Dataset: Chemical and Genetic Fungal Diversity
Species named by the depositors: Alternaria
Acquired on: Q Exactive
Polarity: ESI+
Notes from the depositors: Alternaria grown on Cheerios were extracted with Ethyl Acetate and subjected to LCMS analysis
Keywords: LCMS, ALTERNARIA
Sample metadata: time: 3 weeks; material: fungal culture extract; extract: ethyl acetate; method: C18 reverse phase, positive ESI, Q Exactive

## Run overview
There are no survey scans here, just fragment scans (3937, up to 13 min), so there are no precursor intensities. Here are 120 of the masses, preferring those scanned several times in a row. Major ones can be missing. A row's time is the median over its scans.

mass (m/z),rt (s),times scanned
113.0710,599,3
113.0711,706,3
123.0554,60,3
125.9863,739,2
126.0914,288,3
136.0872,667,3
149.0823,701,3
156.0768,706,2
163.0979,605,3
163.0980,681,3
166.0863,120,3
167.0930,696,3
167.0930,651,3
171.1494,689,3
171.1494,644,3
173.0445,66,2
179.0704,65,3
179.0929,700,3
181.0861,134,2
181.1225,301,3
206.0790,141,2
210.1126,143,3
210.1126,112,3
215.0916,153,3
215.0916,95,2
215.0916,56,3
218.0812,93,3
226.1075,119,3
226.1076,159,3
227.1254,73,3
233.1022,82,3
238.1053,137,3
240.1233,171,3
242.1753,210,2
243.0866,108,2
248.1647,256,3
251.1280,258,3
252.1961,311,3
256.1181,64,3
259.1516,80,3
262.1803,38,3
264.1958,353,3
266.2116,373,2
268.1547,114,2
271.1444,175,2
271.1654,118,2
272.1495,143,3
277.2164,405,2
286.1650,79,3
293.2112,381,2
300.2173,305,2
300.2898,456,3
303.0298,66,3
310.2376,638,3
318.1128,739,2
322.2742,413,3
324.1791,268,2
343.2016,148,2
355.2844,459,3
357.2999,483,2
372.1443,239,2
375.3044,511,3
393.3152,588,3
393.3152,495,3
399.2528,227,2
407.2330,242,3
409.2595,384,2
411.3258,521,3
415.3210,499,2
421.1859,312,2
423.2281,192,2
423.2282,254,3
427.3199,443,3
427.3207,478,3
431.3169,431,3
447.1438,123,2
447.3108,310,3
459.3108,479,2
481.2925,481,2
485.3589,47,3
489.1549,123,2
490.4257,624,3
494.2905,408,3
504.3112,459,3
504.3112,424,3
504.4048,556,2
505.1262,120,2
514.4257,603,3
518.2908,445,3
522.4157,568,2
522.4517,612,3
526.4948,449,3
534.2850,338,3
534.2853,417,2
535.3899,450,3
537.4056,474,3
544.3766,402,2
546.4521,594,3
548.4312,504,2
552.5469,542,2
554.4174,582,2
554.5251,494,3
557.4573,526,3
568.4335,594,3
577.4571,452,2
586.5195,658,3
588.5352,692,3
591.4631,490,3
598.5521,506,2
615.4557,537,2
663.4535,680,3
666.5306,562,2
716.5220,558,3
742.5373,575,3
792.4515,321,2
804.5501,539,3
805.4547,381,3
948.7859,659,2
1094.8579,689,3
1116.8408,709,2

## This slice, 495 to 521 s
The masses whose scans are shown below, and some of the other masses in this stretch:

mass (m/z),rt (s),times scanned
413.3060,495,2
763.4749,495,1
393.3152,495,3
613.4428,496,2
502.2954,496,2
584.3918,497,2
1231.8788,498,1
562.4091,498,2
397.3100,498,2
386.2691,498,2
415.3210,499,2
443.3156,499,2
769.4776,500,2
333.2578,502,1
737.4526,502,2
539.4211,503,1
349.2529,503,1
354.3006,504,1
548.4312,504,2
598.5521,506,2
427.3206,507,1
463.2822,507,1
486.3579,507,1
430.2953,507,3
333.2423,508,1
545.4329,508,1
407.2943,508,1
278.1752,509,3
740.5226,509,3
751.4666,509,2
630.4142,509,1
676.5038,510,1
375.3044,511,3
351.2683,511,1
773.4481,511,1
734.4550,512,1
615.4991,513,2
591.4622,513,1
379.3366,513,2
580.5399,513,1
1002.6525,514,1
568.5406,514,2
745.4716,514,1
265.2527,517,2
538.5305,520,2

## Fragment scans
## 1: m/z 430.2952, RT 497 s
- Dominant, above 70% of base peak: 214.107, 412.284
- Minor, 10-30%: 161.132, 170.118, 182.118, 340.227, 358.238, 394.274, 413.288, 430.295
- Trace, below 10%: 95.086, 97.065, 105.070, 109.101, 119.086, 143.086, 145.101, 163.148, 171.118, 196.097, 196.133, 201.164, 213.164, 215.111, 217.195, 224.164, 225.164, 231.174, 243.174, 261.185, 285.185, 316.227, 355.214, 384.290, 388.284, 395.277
Level 2: C26H39NO4 | [M+H]+ | CCC(C)c1c(O)c(C(=O)C2C3C(C)CC(C)CC3C=CC2C2(C)OC2C)c(O)n1C.
Peaks:
  430.295 precursor
  412.284 C26H38NO3+ loss of H2O
  394.274 C26H36NO2+ loss of 2 H2O
  388.284 C24H38NO3+ loss of C2H2O
  384.290 C25H38NO2+ loss of CH2O2
  358.238 C22H32NO3+ loss of C4H8O
  340.227 C22H30NO2+ loss of C4H10O2
  316.227 C20H30NO2+
  285.185 C19H25O2+
  261.185 C17H25O2+
  243.174 C17H23O+
  231.174 C16H23O+
  225.164 C17H21+
  224.164 C13H22NO2+
  217.195 C16H25+
  214.107 C10H16NO4+
  213.164 C16H21+
  201.164 C15H21+
  196.133 C11H18NO2+
  196.097 C10H14NO3+
  182.118 C10H16NO2+
  171.118 C13H15+
  170.118 C9H16NO2+
  163.148 C12H19+
  161.132 C12H17+
  145.101 C11H13+
  143.086 C11H11+
  119.086 C9H11+
  109.101 C8H13+
  105.070 C8H9+
  97.065 C6H9O+
  95.086 C7H11+

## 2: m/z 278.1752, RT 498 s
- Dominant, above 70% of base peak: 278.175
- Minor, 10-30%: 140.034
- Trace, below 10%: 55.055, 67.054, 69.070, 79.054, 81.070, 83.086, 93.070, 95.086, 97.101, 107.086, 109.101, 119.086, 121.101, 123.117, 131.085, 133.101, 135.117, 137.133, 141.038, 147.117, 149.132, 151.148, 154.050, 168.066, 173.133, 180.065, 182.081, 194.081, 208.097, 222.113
Likely formula C16H23NO3 ([M+H]+, ion C16H24NO3+). (p = 0.90).
Structure candidates for C16H23NO3 [M+H]+, most likely first:
  Cordypyridone B, C=CC1(C)CC(C)CC(C)C1c1c(O)ccn(O)c1=O 0.33
  CC1CC(C)C2c3c(ccn(O)c3=O)OC(C)C2(C)C1 0.16
  C=CCC1CC(C)CC(C)C1c1c(O)ccn(O)c1=O 0.12
  Hypocrellutin A, CC1CC(C)C2c3c(ccn(O)c3=O)OC(C)(C1)C2C 0.10
  none of these 0.29
Peaks:
  278.175 precursor
  208.097 C11H14NO3+ loss of C5H10
  194.081 C10H12NO3+ loss of C6H12
  182.081 C9H12NO3+ loss of C7H12
  180.065 C9H10NO3+ loss of C7H14
  173.133 C13H17+
  168.066 C8H10NO3+
  154.050 C7H8NO3+
  149.132 C11H17+
  147.117 C11H15+
  140.034 C6H6NO3+
  137.133 C10H17+
  135.117 C10H15+
  133.101 C10H13+
  123.117 C9H15+
  121.101 C9H13+
  109.101 C8H13+
  107.086 C8H11+
  97.101 C7H13+
  95.086 C7H11+
  93.070 C7H9+
  83.086 C6H11+
  81.070 C6H9+
  79.054 C6H7+
  69.070 C5H9+
  67.054 C5H7+
  55.055 C4H7+

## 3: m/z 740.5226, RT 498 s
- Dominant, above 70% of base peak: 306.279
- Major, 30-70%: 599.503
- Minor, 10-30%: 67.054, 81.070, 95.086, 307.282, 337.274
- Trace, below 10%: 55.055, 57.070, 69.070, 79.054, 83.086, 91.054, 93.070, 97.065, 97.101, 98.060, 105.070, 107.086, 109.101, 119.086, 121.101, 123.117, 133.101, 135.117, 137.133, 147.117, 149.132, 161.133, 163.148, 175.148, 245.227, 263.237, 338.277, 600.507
Level 3: PE 36:4 | C41H74NO8P | [M+H]+. Sum composition; the individual chains are not resolved.
Peaks:
  599.503 C39H67O4+
  337.274 C21H37O3+
  306.279 C20H36NO+
  123.117 C9H15+
  109.101 C8H13+
  95.086 C7H11+
  93.070 C7H9+
  83.086 C6H11+
  81.070 C6H9+
  69.070 C5H9+
  67.054 C5H7+

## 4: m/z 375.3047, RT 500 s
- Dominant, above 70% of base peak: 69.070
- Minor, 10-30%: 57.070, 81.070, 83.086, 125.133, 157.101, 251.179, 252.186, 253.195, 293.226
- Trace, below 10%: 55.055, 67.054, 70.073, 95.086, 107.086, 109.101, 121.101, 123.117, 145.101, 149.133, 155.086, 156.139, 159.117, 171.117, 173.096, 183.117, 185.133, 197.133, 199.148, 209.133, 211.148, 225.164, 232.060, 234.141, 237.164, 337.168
The ion is C28H39+. (p = 0.97).
Peaks:
  293.226 C22H29+ loss of C6H10
  253.195 C19H25+
  252.186 C19H24+•
  251.179 C19H23+
  225.164 C17H21+
  211.148 C16H19+
  199.148 C15H19+
  197.133 C15H17+
  183.117 C14H15+
  159.117 C12H15+
  157.101 C12H13+
  125.133 C9H17+
  123.117 C9H15+
  121.101 C9H13+
  109.101 C8H13+
  107.086 C8H11+
  95.086 C7H11+
  83.086 C6H11+
  81.070 C6H9+
  69.070 C5H9+
  67.054 C5H7+
  57.070 C4H9+
  55.055 C4H7+

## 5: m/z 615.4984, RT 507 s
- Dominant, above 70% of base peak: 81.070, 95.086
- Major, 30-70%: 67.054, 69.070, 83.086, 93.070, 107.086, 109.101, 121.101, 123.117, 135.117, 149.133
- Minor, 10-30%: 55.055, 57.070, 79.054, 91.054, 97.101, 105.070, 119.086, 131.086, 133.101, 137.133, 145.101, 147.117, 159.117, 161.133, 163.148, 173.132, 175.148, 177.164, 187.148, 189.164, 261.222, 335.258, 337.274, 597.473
Likely formula C39H66O5 ([M+H]+, ion C39H67O5+). (p = 0.96). Likely class: Glycerolipids.
Peaks:
  337.274 C21H37O3+
  335.258 C21H35O3+
  261.222 C18H29O+
  189.164 C14H21+
  187.148 C14H19+
  177.164 C13H21+
  175.148 C13H19+
  173.132 C13H17+
  163.148 C12H19+
  161.133 C12H17+
  159.117 C12H15+
  149.133 C11H17+
  147.117 C11H15+
  145.101 C11H13+
  137.133 C10H17+
  135.117 C10H15+
  133.101 C10H13+
  131.086 C10H11+
  123.117 C9H15+
  121.101 C9H13+
  119.086 C9H11+
  109.101 C8H13+
  107.086 C8H11+
  105.070 C8H9+
  97.101 C7H13+
  95.086 C7H11+
  93.070 C7H9+
  91.054 C7H7+
  83.086 C6H11+
  81.070 C6H9+
  79.054 C6H7+
  69.070 C5H9+
  67.054 C5H7+
  57.070 C4H9+
  55.055 C4H7+

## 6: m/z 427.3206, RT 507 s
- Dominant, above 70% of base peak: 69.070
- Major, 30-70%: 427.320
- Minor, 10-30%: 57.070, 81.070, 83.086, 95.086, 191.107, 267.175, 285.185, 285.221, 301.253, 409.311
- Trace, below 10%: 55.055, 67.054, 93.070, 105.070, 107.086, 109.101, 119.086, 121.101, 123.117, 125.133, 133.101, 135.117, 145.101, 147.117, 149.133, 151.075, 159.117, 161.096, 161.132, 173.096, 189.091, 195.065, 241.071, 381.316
The ion is C28H43O3+. (p = 1.00).
Peaks:
  427.320 precursor
  409.311 C28H41O2+ loss of H2O
  381.316 C27H41O+ loss of CH2O2
  301.253 C21H33O+
  285.221 C20H29O+
  285.185 C19H25O2+
  267.175 C19H23O+
  191.107 C12H15O2+
  189.091 C12H13O2+
  173.096 C12H13O+
  161.132 C12H17+
  161.096 C11H13O+
  159.117 C12H15+
  151.075 C9H11O2+
  149.133 C11H17+
  147.117 C11H15+
  145.101 C11H13+
  135.117 C10H15+
  133.101 C10H13+
  125.133 C9H17+
  123.117 C9H15+
  121.101 C9H13+
  119.086 C9H11+
  109.101 C8H13+
  107.086 C8H11+
  105.070 C8H9+
  95.086 C7H11+
  93.070 C7H9+
  83.086 C6H11+
  81.070 C6H9+
  69.070 C5H9+
  67.054 C5H7+
  57.070 C4H9+
  55.055 C4H7+

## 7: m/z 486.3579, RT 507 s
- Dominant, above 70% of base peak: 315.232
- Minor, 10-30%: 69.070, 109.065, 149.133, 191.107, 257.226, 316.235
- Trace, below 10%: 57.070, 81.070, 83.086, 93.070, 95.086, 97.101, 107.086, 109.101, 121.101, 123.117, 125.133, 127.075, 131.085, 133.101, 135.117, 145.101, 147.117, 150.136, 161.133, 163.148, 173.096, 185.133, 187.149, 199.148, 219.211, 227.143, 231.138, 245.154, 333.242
Level 4: C30H48NO4+.
Peaks:
  333.242 C21H33O3+
  315.232 C21H31O2+
  257.226 C19H29+
  245.154 C16H21O2+
  219.211 C16H27+
  191.107 C12H15O2+
  149.133 C11H17+
  125.133 C9H17+
  109.065 C7H9O+
  107.086 C8H11+
  95.086 C7H11+
  83.086 C6H11+
  69.070 C5H9+
  57.070 C4H9+

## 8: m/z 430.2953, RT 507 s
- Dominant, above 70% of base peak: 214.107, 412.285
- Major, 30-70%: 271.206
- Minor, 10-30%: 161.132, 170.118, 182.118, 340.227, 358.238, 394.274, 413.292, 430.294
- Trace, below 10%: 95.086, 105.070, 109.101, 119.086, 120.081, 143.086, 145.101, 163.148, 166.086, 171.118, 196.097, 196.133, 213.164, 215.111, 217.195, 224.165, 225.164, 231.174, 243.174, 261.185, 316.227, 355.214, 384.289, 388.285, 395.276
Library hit: CCC(C)c1c(O)c(C(=O)C2C3C(C)CC(C)CC3C=CC2C2(C)OC2C)c(O)n1C; C26H39NO4; [M+H]+. Isomers are not excluded.
Peaks:
  430.294 precursor
  412.285 C26H38NO3+ loss of H2O
  394.274 C26H36NO2+ loss of 2 H2O
  388.285 C24H38NO3+ loss of C2H2O
  384.289 C25H38NO2+ loss of CH2O2
  358.238 C22H32NO3+ loss of C4H8O
  340.227 C22H30NO2+ loss of C4H10O2
  316.227 C20H30NO2+
  261.185 C17H25O2+
  243.174 C17H23O+
  231.174 C16H23O+
  225.164 C17H21+
  224.165 C13H22NO2+
  217.195 C16H25+
  214.107 C10H16NO4+
  213.164 C16H21+
  196.133 C11H18NO2+
  196.097 C10H14NO3+
  182.118 C10H16NO2+
  170.118 C9H16NO2+
  163.148 C12H19+
  161.132 C12H17+
  145.101 C11H13+
  143.086 C11H11+
  119.086 C9H11+
  109.101 C8H13+
  105.070 C8H9+
  95.086 C7H11+

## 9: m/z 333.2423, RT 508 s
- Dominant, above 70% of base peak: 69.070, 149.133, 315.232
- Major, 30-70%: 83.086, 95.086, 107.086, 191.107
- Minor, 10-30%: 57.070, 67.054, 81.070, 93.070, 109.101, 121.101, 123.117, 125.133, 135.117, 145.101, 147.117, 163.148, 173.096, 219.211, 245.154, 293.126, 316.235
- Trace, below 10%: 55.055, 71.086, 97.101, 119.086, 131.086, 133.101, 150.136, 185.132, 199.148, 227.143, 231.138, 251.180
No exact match. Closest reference: FA 20:3 ([M+H-H2O]+ 289.2526), shifted by +43.9898 (+CO2). Ion formula C21H33O3+. The formula is firmer than the structure.
Peaks:
  315.232 C21H31O2+ loss of H2O
  245.154 C16H21O2+ loss of C5H12O
  231.138 C15H19O2+
  191.107 C12H15O2+
  163.148 C12H19+
  149.133 C11H17+
  147.117 C11H15+
  145.101 C11H13+
  135.117 C10H15+
  133.101 C10H13+
  131.086 C10H11+
  123.117 C9H15+
  121.101 C9H13+
  119.086 C9H11+
  109.101 C8H13+
  107.086 C8H11+
  97.101 C7H13+
  95.086 C7H11+
  93.070 C7H9+
  83.086 C6H11+
  81.070 C6H9+
  71.086 C5H11+
  69.070 C5H9+
  67.054 C5H7+
  57.070 C4H9+
  55.055 C4H7+

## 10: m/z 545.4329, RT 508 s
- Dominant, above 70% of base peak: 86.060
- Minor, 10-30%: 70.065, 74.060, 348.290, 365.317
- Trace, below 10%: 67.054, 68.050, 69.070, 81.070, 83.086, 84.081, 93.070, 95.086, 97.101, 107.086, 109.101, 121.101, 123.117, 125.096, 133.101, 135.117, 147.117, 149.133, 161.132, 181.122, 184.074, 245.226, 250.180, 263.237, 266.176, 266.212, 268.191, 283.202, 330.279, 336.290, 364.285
Candidate ion formulas, none certain: C33H57N2O4+ 0.84. Top candidate: [M+H]+ of C33H56N2O4. Under C33H57N2O4+: peaks explained: 365.317 C22H41N2O2+, 348.290 C22H38NO2+, 336.290 C21H38NO2+, 330.279 C22H36NO+, 283.202 C15H27N2O3+, 266.176 C15H24NO3+, 181.122 C11H17O2+, 109.101 C8H13+, 95.086 C7H11+, 86.060 C4H8NO+, 81.070 C6H9+, 74.060 C3H8NO+, 70.065 C4H8N+, 68.050 C4H6N+, 67.054 C5H7+. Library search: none.

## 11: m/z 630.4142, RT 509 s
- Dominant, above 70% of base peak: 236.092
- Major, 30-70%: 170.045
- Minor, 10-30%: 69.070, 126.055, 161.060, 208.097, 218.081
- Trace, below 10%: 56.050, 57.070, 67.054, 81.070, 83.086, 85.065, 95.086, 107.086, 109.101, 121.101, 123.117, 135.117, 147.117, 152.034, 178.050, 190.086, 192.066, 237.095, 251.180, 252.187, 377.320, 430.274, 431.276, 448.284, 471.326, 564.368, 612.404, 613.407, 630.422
Low-mass fragments fit 170.045 C7H8NO4+, 126.055 C6H8NO2+, 95.086 C7H11+, 81.070 C6H9+, 69.070 C5H9+. Candidate ion formulas, none certain: C40H56NO5+ 0.44. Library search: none.

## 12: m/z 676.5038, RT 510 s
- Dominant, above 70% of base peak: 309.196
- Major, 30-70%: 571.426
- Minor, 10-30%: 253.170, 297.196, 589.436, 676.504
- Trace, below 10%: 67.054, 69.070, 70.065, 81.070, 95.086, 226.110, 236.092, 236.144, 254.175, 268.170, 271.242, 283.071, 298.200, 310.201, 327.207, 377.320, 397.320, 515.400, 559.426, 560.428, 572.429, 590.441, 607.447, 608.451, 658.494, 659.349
Candidate ion formulas, none certain: C42H66N3O4+ 0.20. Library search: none.

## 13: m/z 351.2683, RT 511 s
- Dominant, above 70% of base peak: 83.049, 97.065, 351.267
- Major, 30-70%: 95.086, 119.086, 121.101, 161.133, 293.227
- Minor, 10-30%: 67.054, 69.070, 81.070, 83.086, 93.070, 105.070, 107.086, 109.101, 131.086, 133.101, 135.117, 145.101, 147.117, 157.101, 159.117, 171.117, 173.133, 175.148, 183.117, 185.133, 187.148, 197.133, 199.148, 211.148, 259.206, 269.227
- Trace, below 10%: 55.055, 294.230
The ion is C25H35O+. (p = 0.99).
Peaks:
  351.267 precursor
  293.227 C22H29+ loss of C3H6O
  269.227 C20H29+ loss of C5H6O
  259.206 C18H27O+ loss of C7H8
  211.148 C16H19+
  199.148 C15H19+
  197.133 C15H17+
  187.148 C14H19+
  185.133 C14H17+
  183.117 C14H15+
  175.148 C13H19+
  173.133 C13H17+
  171.117 C13H15+
  161.133 C12H17+
  159.117 C12H15+
  157.101 C12H13+
  147.117 C11H15+
  145.101 C11H13+
  135.117 C10H15+
  133.101 C10H13+
  131.086 C10H11+
  121.101 C9H13+
  119.086 C9H11+
  109.101 C8H13+
  107.086 C8H11+
  105.070 C8H9+
  97.065 C6H9O+
  95.086 C7H11+
  93.070 C7H9+
  83.086 C6H11+
  83.049 C5H7O+
  81.070 C6H9+
  69.070 C5H9+
  67.054 C5H7+
  55.055 C4H7+

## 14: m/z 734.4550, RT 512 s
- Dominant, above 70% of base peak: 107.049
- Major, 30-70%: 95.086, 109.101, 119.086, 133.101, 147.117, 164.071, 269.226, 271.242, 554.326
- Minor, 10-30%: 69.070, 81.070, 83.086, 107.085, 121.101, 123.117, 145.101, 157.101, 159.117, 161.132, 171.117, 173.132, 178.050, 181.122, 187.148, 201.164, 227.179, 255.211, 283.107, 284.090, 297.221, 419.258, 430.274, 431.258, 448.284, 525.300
Low-mass fragments fit 173.132 C13H17+, 171.117 C13H15+, 161.132 C12H17+, 159.117 C12H15+, 157.101 C12H13+, 147.117 C11H15+, 145.101 C11H13+, 133.101 C10H13+, 123.117 C9H15+, 121.101 C9H13+, 119.086 C9H11+, 109.101 C8H13+, 107.085 C8H11+, 107.049 C7H7O+, 95.086 C7H11+, 83.086 C6H11+, 81.070 C6H9+, 69.070 C5H9+. No formula scored well. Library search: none.

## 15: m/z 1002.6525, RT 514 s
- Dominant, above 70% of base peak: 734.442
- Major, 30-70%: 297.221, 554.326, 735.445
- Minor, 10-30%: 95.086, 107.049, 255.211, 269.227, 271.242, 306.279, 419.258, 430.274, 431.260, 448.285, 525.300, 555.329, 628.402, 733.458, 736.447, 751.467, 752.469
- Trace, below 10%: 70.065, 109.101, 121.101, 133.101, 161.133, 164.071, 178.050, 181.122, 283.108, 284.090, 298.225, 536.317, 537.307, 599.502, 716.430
Low-mass fragments fit 161.133 C12H17+, 133.101 C10H13+, 121.101 C9H13+, 109.101 C8H13+, 107.049 C7H7O+, 95.086 C7H11+, 70.065 C4H8N+. No formula scored well. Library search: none.

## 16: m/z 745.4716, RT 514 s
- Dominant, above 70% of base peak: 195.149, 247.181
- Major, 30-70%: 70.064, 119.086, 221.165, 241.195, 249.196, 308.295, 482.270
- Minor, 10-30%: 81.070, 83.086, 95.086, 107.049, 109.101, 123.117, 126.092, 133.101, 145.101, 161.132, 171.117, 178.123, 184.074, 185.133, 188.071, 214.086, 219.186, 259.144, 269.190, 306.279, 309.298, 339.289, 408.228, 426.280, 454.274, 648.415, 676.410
Low-mass fragments fit 171.117 C13H15+, 161.132 C12H17+, 145.101 C11H13+, 133.101 C10H13+, 126.092 C7H12NO+, 123.117 C9H15+, 119.086 C9H11+, 109.101 C8H13+, 107.049 C7H7O+, 95.086 C7H11+, 83.086 C6H11+, 81.070 C6H9+. No formula scored well. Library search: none.

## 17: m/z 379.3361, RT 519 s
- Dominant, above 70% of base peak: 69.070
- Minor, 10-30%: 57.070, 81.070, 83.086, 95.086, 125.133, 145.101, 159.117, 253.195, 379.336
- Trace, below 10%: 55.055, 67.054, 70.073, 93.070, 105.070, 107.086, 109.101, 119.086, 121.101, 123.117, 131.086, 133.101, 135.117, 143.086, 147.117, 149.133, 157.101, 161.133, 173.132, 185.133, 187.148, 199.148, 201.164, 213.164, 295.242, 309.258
The ion is C28H43+. (p = 1.00). Likely class: Steroids and steroid derivatives.
Structure candidates, most likely first:
  Ergosterol, CC(C)C(C)C=CC(C)C1CCC2C3=CC=C4CC(O)CCC4(C)C3CCC21C as [M+H-H2O]+ 0.26
  CC(C)C(C)C=CC(C)C1CCC2C3C(O)C=C4CC(O)CCC4(C)C3CCC12C as [M+H-2H2O]+ 0.08
  CC1=C(C=CC2=CCCC3(C)C2CCC3C(C)C=CC(C)C(C)C)CC(O)CC1 as [M+H-H2O]+ 0.04
  ergosta-7,22-diene-3beta,6beta-diol, CC(C)C(C)C=CC(C)C1CCC2C3=CC(O)C4CC(O)CCC4(C)C3CCC21C as [M+H-2H2O]+ 0.03
  none of these 0.59
Peaks:
  379.336 precursor
  309.258 C23H33+ loss of C5H10
  295.242 C22H31+ loss of C6H12
  253.195 C19H25+
  213.164 C16H21+
  201.164 C15H21+
  199.148 C15H19+
  185.133 C14H17+
  173.132 C13H17+
  159.117 C12H15+
  157.101 C12H13+
  147.117 C11H15+
  145.101 C11H13+
  135.117 C10H15+
  133.101 C10H13+
  131.086 C10H11+
  125.133 C9H17+
  123.117 C9H15+
  121.101 C9H13+
  119.086 C9H11+
  109.101 C8H13+
  107.086 C8H11+
  105.070 C8H9+
  95.086 C7H11+
  83.086 C6H11+
  81.070 C6H9+
  69.070 C5H9+
  67.054 C5H7+
  57.070 C4H9+
  55.055 C4H7+

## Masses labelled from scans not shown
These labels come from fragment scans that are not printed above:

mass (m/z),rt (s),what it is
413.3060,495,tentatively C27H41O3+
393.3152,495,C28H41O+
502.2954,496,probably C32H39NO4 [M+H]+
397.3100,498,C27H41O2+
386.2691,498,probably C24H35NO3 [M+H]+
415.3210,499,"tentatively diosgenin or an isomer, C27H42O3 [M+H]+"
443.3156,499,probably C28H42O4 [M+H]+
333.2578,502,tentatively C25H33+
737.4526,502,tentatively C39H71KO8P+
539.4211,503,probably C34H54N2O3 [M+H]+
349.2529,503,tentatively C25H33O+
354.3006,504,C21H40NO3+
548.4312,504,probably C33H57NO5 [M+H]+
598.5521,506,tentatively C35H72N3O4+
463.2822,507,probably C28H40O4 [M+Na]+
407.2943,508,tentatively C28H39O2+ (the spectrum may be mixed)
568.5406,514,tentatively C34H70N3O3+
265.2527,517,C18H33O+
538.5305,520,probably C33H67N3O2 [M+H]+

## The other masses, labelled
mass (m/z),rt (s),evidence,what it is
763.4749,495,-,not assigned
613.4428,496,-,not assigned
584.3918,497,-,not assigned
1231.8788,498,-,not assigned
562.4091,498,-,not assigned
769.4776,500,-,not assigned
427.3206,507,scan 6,C28H43O3+
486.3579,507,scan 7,C30H48NO4+
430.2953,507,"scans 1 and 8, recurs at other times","putatively CCC(C)c1c(O)c(C(=O)C2C3C(C)CC(C)CC3C=CC2C2(C)OC2C)c(O)n1C, C26H39NO4 [M+H]+ (perhaps background, or a peak's tail)"
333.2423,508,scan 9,C21H33O3+
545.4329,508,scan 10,not assigned
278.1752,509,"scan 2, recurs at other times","probably C16H23NO3 [M+H]+ (perhaps background, or a peak's tail)"
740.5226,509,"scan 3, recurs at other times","PE 36:4, C41H74NO8P [M+H]+ (perhaps background, or a peak's tail)"
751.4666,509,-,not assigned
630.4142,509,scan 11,not assigned
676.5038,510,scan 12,not assigned
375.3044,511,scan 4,C28H39+
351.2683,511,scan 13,C25H35O+
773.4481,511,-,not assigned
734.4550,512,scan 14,not assigned
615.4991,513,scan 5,probably C39H66O5 [M+H]+
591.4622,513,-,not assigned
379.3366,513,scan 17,C28H43+
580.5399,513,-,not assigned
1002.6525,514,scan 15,not assigned
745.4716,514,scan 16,not assigned